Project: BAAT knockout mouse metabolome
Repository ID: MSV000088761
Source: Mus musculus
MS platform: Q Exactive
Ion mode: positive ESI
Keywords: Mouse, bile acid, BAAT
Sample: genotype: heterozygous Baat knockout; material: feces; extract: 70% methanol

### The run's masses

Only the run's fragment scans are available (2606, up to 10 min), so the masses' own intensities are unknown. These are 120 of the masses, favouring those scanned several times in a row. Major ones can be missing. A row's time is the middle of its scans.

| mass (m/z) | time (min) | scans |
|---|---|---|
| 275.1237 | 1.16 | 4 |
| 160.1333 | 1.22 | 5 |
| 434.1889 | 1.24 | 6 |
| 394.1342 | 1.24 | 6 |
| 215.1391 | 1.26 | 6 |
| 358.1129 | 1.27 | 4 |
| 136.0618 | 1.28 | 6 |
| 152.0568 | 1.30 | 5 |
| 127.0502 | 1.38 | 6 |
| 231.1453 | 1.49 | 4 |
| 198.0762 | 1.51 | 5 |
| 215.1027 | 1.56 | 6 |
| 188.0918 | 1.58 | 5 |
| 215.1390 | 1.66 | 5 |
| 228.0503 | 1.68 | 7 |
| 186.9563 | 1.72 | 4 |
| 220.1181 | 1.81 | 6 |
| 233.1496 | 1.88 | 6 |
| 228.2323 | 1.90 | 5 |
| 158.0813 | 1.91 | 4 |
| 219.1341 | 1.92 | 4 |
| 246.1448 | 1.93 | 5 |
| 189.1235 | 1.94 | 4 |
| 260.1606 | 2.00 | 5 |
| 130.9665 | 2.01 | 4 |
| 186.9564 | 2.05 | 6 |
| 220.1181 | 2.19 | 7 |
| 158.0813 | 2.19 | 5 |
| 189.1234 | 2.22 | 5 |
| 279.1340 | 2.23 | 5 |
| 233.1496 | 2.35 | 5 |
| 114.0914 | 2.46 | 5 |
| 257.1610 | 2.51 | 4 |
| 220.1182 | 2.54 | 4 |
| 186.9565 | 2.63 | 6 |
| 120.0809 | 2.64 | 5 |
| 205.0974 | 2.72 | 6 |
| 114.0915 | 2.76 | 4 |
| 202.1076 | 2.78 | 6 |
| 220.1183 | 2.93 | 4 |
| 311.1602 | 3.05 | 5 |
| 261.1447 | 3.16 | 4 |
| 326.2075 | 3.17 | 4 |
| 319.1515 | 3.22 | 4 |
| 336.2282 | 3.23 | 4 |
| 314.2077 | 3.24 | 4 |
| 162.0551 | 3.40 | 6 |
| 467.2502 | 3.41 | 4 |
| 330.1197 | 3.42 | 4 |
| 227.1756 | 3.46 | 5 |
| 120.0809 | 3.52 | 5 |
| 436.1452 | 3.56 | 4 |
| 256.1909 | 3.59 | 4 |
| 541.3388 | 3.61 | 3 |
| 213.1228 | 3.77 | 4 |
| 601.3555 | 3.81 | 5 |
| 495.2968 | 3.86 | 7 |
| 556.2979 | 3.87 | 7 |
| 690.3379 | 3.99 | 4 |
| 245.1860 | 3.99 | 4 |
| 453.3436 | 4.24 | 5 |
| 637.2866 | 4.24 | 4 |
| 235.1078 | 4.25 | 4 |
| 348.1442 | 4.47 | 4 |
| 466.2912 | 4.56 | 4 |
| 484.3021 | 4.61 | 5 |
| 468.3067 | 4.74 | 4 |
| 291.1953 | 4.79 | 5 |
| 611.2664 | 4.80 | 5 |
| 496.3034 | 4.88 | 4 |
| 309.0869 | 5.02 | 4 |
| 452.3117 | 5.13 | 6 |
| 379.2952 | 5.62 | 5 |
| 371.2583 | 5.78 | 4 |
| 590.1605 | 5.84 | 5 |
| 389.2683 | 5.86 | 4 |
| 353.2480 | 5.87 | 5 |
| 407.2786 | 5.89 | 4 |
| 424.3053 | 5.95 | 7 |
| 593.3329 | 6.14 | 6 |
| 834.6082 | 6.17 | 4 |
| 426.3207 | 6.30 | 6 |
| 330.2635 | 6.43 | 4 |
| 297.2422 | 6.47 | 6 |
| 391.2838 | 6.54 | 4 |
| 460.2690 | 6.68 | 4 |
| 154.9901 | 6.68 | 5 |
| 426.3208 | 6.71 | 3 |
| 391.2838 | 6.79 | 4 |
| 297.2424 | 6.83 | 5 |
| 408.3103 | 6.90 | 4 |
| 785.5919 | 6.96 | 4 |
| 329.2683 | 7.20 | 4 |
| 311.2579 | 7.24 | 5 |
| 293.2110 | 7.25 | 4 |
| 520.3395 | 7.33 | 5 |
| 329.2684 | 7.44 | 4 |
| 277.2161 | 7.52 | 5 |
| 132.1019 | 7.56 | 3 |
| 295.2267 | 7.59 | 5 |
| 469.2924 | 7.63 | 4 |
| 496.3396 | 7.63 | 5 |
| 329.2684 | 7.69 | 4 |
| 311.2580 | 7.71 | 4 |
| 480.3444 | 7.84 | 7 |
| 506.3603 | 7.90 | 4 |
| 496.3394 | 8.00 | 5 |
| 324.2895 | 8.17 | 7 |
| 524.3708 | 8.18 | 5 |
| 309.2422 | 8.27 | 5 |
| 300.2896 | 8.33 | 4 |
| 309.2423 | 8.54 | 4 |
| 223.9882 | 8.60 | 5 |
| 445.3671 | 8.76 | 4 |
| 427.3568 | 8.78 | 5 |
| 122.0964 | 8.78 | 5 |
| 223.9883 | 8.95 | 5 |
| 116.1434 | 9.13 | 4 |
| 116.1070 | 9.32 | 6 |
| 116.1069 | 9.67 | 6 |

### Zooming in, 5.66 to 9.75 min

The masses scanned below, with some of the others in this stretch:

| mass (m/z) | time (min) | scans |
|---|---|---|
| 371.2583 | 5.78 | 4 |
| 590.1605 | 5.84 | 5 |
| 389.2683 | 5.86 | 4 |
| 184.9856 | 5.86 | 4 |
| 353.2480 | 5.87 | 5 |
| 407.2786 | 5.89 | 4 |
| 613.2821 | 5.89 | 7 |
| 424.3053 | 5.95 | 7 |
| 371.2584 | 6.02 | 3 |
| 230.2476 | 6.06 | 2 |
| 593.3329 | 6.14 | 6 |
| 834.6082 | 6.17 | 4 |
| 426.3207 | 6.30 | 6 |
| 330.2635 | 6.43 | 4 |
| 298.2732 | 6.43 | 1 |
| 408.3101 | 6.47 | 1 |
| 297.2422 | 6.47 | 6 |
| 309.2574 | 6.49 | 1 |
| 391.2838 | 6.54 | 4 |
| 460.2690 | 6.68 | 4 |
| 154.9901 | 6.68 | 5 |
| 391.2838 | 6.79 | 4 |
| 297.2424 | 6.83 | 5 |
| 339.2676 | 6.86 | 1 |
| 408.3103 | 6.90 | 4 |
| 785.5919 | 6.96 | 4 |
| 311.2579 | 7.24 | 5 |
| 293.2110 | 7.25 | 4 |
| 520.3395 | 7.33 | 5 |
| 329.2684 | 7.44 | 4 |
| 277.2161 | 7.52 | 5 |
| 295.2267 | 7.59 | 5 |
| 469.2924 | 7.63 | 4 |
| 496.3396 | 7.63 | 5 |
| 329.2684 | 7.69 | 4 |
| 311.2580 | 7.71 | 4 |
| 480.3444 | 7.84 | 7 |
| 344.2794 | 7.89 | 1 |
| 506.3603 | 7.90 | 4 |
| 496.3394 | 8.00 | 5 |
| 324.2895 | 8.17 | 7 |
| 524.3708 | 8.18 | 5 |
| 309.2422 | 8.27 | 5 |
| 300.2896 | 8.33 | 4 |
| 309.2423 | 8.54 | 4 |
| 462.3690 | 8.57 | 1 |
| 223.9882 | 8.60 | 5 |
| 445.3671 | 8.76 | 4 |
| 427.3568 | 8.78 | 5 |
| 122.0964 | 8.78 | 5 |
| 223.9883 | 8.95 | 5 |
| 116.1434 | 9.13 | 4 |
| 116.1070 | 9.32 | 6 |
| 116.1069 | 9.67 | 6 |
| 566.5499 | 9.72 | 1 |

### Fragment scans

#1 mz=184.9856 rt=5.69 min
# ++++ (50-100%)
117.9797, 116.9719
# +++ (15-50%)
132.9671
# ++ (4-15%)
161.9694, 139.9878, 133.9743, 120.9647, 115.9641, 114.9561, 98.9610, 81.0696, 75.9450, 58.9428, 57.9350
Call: Reads as inorganic or metal-containing ion.

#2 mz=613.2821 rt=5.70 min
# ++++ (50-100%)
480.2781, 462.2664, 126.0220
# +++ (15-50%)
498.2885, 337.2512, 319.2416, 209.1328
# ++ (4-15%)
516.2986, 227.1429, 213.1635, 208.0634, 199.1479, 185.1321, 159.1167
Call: Composition C26H49N2O10S2+; not identified further.
Peak assignments: 516.2986 = C26H46NO7S+ (H3NO3S lost); 227.1429 = C16H19O+; 213.1635 = C16H21+; 209.1328 = C16H17+; 208.0634 = C7H14NO4S+; 199.1479 = C15H19+; 185.1321 = C14H17+; 159.1167 = C12H15+; 126.0220 = C2H8NO3S+

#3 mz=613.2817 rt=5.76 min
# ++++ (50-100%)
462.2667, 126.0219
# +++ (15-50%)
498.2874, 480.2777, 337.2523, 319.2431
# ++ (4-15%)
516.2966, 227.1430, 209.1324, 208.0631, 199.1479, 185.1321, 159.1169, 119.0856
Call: Composition C26H49N2O10S2+; not identified further.
Peak assignments: 319.2431 = C24H31+; 227.1430 = C16H19O+; 199.1479 = C15H19+; 185.1321 = C14H17+; 159.1169 = C12H15+; 126.0219 = C2H8NO3S+; 119.0856 = C9H11+

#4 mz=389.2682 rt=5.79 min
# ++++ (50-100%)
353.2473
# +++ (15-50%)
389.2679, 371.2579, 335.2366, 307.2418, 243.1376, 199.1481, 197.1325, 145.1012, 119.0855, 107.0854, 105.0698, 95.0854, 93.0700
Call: Composition C24H37O4+; not identified further.
Peak assignments: 389.2679 = C24H37O4+ (precursor); 371.2579 = C24H35O3+ (H2O lost); 353.2473 = C24H33O2+ (2 H2O lost); 335.2366 = C24H31O+ (3 H2O lost); 307.2418 = C23H31+; 243.1376 = C16H19O2+; 199.1481 = C15H19+; 197.1325 = C15H17+; 145.1012 = C11H13+; 119.0855 = C9H11+; 107.0854 = C8H11+; 105.0698 = C8H9+; 95.0854 = C7H11+; 93.0700 = C7H9+

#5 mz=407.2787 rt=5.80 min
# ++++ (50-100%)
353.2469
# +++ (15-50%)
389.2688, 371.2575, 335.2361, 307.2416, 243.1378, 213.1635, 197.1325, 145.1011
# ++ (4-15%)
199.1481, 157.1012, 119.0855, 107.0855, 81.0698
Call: C24H38O5, seen as [M+H]+. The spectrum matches 3-alpha-7-beta-12-keto, C(CC(=O)O)C(C)C1CCC2C3C(O)CC4CC(O)CCC4(C)C3CC(=O)C12C (MSI level 2). A positional isomer or stereoisomer could give the same spectrum.
Peak assignments: 389.2688 = C24H37O4+ (H2O lost); 371.2575 = C24H35O3+ (2 H2O lost); 353.2469 = C24H33O2+ (3 H2O lost); 335.2361 = C24H31O+; 307.2416 = C23H31+; 213.1635 = C16H21+; 199.1481 = C15H19+; 197.1325 = C15H17+; 157.1012 = C12H13+; 145.1011 = C11H13+; 119.0855 = C9H11+; 107.0855 = C8H11+; 81.0698 = C6H9+

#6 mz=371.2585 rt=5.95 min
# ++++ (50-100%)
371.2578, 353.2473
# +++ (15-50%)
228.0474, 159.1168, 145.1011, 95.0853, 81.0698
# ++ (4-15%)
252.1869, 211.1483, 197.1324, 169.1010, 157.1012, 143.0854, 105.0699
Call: Precursor loses H2O to 353.2473. Small ions: 169.1010 C13H13+, 159.1168 C12H15+, 157.1012 C12H13+, 145.1011 C11H13+, 143.0854 C11H11+, 105.0699 C8H9+, 95.0853 C7H11+, 81.0698 C6H9+.

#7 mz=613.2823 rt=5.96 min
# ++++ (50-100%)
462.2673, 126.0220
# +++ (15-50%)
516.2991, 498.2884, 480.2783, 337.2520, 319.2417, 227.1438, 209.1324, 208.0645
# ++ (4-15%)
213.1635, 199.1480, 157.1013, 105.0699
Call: Composition C26H49N2O10S2+; not identified further.
Peak assignments: 516.2991 = C26H46NO7S+ (H3NO3S lost); 480.2783 = C22H42NO10+; 227.1438 = C16H19O+; 213.1635 = C16H21+; 208.0645 = C7H14NO4S+; 199.1480 = C15H19+; 157.1013 = C12H13+; 126.0220 = C2H8NO3S+; 105.0699 = C8H9+

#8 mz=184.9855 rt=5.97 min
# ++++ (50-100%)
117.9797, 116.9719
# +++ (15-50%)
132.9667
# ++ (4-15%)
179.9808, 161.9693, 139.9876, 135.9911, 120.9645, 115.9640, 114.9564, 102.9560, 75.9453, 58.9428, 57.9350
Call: Reads as inorganic or metal-containing ion.

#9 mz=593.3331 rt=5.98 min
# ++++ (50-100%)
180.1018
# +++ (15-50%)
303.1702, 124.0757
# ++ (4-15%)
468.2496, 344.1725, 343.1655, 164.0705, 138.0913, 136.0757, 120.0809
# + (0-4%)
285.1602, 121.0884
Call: Likely Urobilinogen, CCC1=C(C)C(Cc2[nH]c(Cc3[nH]c(CC4NC(=O)C(C)=C4CC)c(C)c3CCC(=O)O)c(CCC(=O)O)c2C)NC1=O (C33H44N4O6, [M+H]+). Likely class: Tetrapyrroles and derivatives.
Ranked candidates for C33H44N4O6 [M+H]+: Urobilinogen, CCC1=C(C)C(Cc2[nH]c(Cc3[nH]c(CC4NC(=O)C(C)=C4CC)c(C)c3CCC(=O)O)c(CCC(=O)O)c2C)NC1=O: 71%; CCC1=C(C)C(Cc2[nH]c(Cc3[nH]c(CC4NC(=O)C(CC)=C4C)c(C)c3CCC(=O)O)c(CCC(=O)O)c2C)NC1=O: 6%; something else: 23%
Peak assignments: 468.2496 = C26H34N3O5+; 343.1655 = C19H23N2O4+; 303.1702 = C17H23N2O3+; 180.1018 = C10H14NO2+; 164.0705 = C9H10NO2+; 138.0913 = C8H12NO+; 136.0757 = C8H10NO+; 124.0757 = C7H10NO+; 120.0809 = C8H10N+

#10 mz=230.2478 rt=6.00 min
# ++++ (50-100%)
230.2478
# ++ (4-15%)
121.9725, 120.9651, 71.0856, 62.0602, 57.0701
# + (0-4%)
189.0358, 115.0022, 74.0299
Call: Ion C14H32NO+, likely [M+H]+ of C14H31NO; structure open.
Ranked candidates for C14H31NO [M+H]+: 2-(dodecan-2-ylamino)ethanol, CCCCCCCCCCC(C)NCCO: 6%; 2-dodecoxyethanamine, CCCCCCCCCCCCOCCN: 4%; something else: 90%
Peak assignments: 230.2478 = C14H32NO+ (precursor); 71.0856 = C5H11+; 62.0602 = C2H8NO+; 57.0701 = C4H9+

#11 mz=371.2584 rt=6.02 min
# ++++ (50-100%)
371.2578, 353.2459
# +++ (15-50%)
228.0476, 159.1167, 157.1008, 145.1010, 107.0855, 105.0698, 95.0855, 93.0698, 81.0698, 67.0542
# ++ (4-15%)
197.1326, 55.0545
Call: Small ions: 159.1167 C12H15+, 157.1008 C12H13+, 145.1010 C11H13+, 107.0855 C8H11+, 105.0698 C8H9+, 95.0855 C7H11+, 93.0698 C7H9+, 81.0698 C6H9+, 67.0542 C5H7+, 55.0545 C4H7+.

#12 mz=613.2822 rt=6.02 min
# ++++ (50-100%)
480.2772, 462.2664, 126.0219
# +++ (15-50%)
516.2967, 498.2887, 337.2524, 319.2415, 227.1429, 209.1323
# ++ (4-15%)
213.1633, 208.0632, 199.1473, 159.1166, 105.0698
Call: Composition C26H49N2O10S2+; not identified further. Likely class: Steroids and steroid derivatives.
Peak assignments: 227.1429 = C16H19O+; 213.1633 = C16H21+; 208.0632 = C7H14NO4S+; 199.1473 = C15H19+; 159.1166 = C12H15+; 126.0219 = C2H8NO3S+; 105.0698 = C8H9+

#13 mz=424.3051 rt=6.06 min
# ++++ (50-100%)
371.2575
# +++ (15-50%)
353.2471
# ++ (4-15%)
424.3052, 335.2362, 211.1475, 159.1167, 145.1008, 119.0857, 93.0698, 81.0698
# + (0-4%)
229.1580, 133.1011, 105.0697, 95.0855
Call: This mass peaks at the same time as that of scan 5, and the two masses fit one molecule, C24H38O5, as [M+H]+ there and [M+NH4]+ here. Without that clue: [M+NH4]+ of C24H38O5. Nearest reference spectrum 3-Dehydrocholic acid, CC(CCC(=O)O)C1CCC2C3C(O)CC4CC(=O)CCC4(C)C3CC(O)C12C; the fit is partial, so an isomer is as likely.
Peak assignments: 424.3052 = C24H42NO5+ (precursor); 371.2575 = C24H35O3+ (2 H2O + NH3 lost); 353.2471 = C24H33O2+; 335.2362 = C24H31O+; 211.1475 = C16H19+; 159.1167 = C12H15+; 145.1008 = C11H13+; 133.1011 = C10H13+; 119.0857 = C9H11+; 105.0697 = C8H9+; 95.0855 = C7H11+; 93.0698 = C7H9+; 81.0698 = C6H9+

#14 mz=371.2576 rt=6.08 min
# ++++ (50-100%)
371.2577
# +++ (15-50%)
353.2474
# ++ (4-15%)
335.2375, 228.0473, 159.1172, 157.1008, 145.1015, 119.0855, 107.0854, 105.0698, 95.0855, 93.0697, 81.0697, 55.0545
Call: Level 3: related to the [M+H-H2O]+ ion of Deoxycholic acid, CC(CCC(=O)O)C1CCC2C3CCC4CC(O)CCC4(C)C3CC(O)C12C, with -H4 (-4.0313 Da). That gives C24H35O3+. Treat the relationship as a lead only.
Peak assignments: 371.2577 = C24H35O3+ (precursor); 353.2474 = C24H33O2+ (H2O lost); 335.2375 = C24H31O+ (2 H2O lost); 159.1172 = C12H15+; 157.1008 = C12H13+; 145.1015 = C11H13+; 119.0855 = C9H11+; 107.0854 = C8H11+; 105.0698 = C8H9+; 95.0855 = C7H11+; 93.0697 = C7H9+; 81.0697 = C6H9+; 55.0545 = C4H7+

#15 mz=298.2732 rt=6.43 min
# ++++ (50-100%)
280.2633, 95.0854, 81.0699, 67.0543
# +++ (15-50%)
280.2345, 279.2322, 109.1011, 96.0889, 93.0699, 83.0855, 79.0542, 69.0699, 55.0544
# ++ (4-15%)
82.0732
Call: Composition C18H36NO2+; not identified further.
Peak assignments: 280.2633 = C18H34NO+ (H2O lost); 109.1011 = C8H13+; 95.0854 = C7H11+; 93.0699 = C7H9+; 83.0855 = C6H11+; 81.0699 = C6H9+; 79.0542 = C6H7+; 69.0699 = C5H9+; 67.0543 = C5H7+; 55.0544 = C4H7+

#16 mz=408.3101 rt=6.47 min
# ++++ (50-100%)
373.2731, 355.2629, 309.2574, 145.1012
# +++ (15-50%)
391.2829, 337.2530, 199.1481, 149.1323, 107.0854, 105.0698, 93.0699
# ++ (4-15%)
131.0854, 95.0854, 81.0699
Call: Putatively 12-Ketolithocholic acid (C24H38O4, [M+NH4]+): CC(CCC(=O)O)C1CCC2C3CCC4CC(O)CCC4(C)C3CC(=O)C12C.
Peak assignments: 391.2829 = C24H39O4+ (NH3 lost); 373.2731 = C24H37O3+ (H2O + NH3 lost); 355.2629 = C24H35O2+ (2 H2O + NH3 lost); 337.2530 = C24H33O+; 309.2574 = C23H33+; 199.1481 = C15H19+; 149.1323 = C11H17+; 145.1012 = C11H13+; 131.0854 = C10H11+; 107.0854 = C8H11+; 105.0698 = C8H9+; 95.0854 = C7H11+; 93.0699 = C7H9+; 81.0699 = C6H9+

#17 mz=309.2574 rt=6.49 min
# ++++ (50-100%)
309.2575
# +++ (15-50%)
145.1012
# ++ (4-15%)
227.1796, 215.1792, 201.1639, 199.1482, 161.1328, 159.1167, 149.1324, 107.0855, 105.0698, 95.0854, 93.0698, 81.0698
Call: Composition C23H33+; not identified further. May be an in-source fragment.
Peak assignments: 309.2575 = C23H33+ (precursor); 227.1796 = C17H23+ (C6H10 lost); 215.1792 = C16H23+ (C7H10 lost); 201.1639 = C15H21+; 199.1482 = C15H19+; 161.1328 = C12H17+; 159.1167 = C12H15+; 149.1324 = C11H17+; 145.1012 = C11H13+; 107.0855 = C8H11+; 105.0698 = C8H9+; 95.0854 = C7H11+; 93.0698 = C7H9+; 81.0698 = C6H9+

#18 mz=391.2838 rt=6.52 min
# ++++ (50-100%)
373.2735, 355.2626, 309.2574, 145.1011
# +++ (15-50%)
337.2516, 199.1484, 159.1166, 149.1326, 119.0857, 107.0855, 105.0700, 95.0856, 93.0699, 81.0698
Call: Appears at about the same time as scan 16, and together they fit one molecule, C24H38O4, as [M+NH4]+ there and [M+H]+ here. Neutral formula C24H38O4 ([M+H]+); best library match 12-Ketolithocholic acid, SMILES CC(CCC(=O)O)C1CCC2C3CCC4CC(O)CCC4(C)C3CC(=O)C12C.
Peak assignments: 373.2735 = C24H37O3+ (H2O lost); 355.2626 = C24H35O2+ (2 H2O lost); 337.2516 = C24H33O+ (3 H2O lost); 309.2574 = C23H33+; 199.1484 = C15H19+; 159.1166 = C12H15+; 149.1326 = C11H17+; 145.1011 = C11H13+; 119.0857 = C9H11+; 107.0855 = C8H11+; 105.0700 = C8H9+; 95.0856 = C7H11+; 93.0699 = C7H9+; 81.0698 = C6H9+

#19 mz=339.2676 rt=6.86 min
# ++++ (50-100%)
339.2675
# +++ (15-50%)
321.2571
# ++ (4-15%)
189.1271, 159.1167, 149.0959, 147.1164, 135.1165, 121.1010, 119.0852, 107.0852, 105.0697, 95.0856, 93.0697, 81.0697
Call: Best ion formula, uncertain: C24H35O+.
Peak assignments: 339.2675 = C24H35O+ (precursor); 321.2571 = C24H33+ (H2O lost); 189.1271 = C13H17O+; 159.1167 = C12H15+; 149.0959 = C10H13O+; 147.1164 = C11H15+; 135.1165 = C10H15+; 121.1010 = C9H13+; 119.0852 = C9H11+; 107.0852 = C8H11+; 105.0697 = C8H9+; 95.0856 = C7H11+; 93.0697 = C7H9+; 81.0697 = C6H9+

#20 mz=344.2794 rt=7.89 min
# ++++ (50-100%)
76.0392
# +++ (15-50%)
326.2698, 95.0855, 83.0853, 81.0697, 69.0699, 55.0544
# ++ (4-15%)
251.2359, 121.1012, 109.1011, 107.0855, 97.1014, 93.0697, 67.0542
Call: Composition C19H38NO4+; not identified further.
Peak assignments: 326.2698 = C19H36NO3+ (H2O lost); 251.2359 = C17H31O+ (C2H7NO3 lost); 121.1012 = C9H13+; 109.1011 = C8H13+; 107.0855 = C8H11+; 97.1014 = C7H13+; 95.0855 = C7H11+; 93.0697 = C7H9+; 83.0853 = C6H11+; 81.0697 = C6H9+; 76.0392 = C2H6NO2+; 69.0699 = C5H9+; 67.0542 = C5H7+; 55.0544 = C4H7+

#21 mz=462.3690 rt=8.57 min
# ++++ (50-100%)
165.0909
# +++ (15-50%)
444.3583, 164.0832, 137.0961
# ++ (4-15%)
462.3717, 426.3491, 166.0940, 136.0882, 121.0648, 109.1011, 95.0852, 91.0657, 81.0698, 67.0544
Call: Formula only (level 4): C27H47N3O3, [M+H]+.
Peak assignments: 462.3717 = C27H48N3O3+ (precursor); 444.3583 = C27H46N3O2+ (H2O lost); 426.3491 = C27H44N3O+ (2 H2O lost); 165.0909 = C10H13O2+; 164.0832 = C10H12O2+•; 137.0961 = C9H13O+; 121.0648 = C8H9O+; 109.1011 = C8H13+; 95.0852 = C7H11+; 81.0698 = C6H9+; 67.0544 = C5H7+

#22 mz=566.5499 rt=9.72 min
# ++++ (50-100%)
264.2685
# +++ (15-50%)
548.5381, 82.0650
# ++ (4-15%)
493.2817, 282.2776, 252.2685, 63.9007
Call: Level 3: Cer 18:1;O2/18:0 | C36H71NO3 | [M+H]+. Double-bond positions are not determined.
Peak assignments: 548.5381 = C36H70NO2+ (H2O lost); 264.2685 = C18H34N+; 252.2685 = C17H34N+; 82.0650 = C5H8N+

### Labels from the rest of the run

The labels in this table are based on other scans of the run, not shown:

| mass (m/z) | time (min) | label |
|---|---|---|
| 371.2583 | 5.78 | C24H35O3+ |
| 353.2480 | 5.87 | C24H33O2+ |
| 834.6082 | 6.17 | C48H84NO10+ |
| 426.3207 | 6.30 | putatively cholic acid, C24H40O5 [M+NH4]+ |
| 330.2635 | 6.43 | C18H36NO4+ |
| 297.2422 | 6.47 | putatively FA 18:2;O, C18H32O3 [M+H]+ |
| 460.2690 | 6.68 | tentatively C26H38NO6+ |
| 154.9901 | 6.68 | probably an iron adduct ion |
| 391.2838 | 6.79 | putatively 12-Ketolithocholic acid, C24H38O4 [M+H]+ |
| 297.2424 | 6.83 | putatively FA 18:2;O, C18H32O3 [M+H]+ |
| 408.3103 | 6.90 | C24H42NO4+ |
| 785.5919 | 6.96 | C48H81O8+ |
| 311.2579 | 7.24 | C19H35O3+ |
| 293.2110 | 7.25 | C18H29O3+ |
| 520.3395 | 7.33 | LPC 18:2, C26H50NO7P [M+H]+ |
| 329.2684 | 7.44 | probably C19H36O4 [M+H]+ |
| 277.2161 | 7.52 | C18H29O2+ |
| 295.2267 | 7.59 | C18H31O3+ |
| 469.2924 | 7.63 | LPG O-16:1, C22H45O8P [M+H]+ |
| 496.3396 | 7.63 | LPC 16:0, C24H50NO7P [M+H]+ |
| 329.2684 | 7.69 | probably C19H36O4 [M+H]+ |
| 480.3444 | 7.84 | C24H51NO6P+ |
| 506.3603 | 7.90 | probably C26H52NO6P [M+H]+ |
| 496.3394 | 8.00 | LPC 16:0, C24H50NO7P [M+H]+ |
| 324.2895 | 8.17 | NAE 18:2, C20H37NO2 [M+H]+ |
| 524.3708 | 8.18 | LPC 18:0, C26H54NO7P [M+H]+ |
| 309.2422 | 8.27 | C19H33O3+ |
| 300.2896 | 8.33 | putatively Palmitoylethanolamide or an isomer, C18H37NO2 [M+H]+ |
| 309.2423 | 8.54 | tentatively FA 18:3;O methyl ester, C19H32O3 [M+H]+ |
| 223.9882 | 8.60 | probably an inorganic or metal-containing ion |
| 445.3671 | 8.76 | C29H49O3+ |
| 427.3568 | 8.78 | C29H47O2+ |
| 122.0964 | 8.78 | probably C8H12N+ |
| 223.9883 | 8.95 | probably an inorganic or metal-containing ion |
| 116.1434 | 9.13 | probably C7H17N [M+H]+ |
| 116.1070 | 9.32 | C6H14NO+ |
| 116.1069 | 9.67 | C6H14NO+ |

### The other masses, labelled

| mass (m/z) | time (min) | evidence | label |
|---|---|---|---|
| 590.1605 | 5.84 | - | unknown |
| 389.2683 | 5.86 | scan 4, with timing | probably [M+H-H2O]+ of the molecule that gives 407.2786 (putatively 3-alpha-7-beta-12-keto) |
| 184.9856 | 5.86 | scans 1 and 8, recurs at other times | probably an inorganic or metal-containing ion (perhaps background, or a peak's tail) |
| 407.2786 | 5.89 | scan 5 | putatively 3-alpha-7-beta-12-keto, C24H38O5 [M+H]+ |
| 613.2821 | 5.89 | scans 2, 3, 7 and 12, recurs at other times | C26H49N2O10S2+ (perhaps background, or a peak's tail) |
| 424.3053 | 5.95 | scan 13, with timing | tentatively 3-Dehydrocholic acid or an isomer, C24H38O5 [M+NH4]+, though it may just be [M+NH4]+ of the molecule that gives 407.2786 (putatively 3-alpha-7-beta-12-keto) |
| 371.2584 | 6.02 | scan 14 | C24H35O3+ |
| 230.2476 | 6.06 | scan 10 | probably C14H31NO [M+H]+ |
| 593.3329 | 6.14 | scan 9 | likely Urobilinogen, C33H44N4O6 [M+H]+ |
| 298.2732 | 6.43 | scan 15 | C18H36NO2+ |
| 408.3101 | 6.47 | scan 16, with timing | probably [M+NH4]+ of the molecule that gives 391.2838 (putatively 12-Ketolithocholic acid) |
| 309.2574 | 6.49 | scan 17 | C23H33+ |
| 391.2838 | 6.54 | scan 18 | putatively 12-Ketolithocholic acid, C24H38O4 [M+H]+ |
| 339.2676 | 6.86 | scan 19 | tentatively C24H35O+ |
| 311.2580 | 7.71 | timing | probably [M+H-H2O]+ of the molecule that gives 329.2684 (C19H36O4) |
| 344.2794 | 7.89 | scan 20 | C19H38NO4+ |
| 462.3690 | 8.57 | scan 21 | probably C27H47N3O3 [M+H]+ |
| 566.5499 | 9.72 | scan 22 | Cer 18:1;O2/18:0, C36H71NO3 [M+H]+ |

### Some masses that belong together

- At 5.89 min, 2 masses probably come from one molecule, putatively 3-alpha-7-beta-12-keto (C24H38O5): 407.2786 [M+H]+ and 389.2683 [M+H-H2O]+.
- At 6.54 min, 2 masses probably come from one molecule, putatively 12-Ketolithocholic acid (C24H38O4): 391.2838 [M+H]+ and 408.3101 [M+NH4]+.
- At 7.69 min, 2 masses probably come from one molecule, C19H36O4: 329.2684 [M+H]+ and 311.2580 [M+H-H2O]+.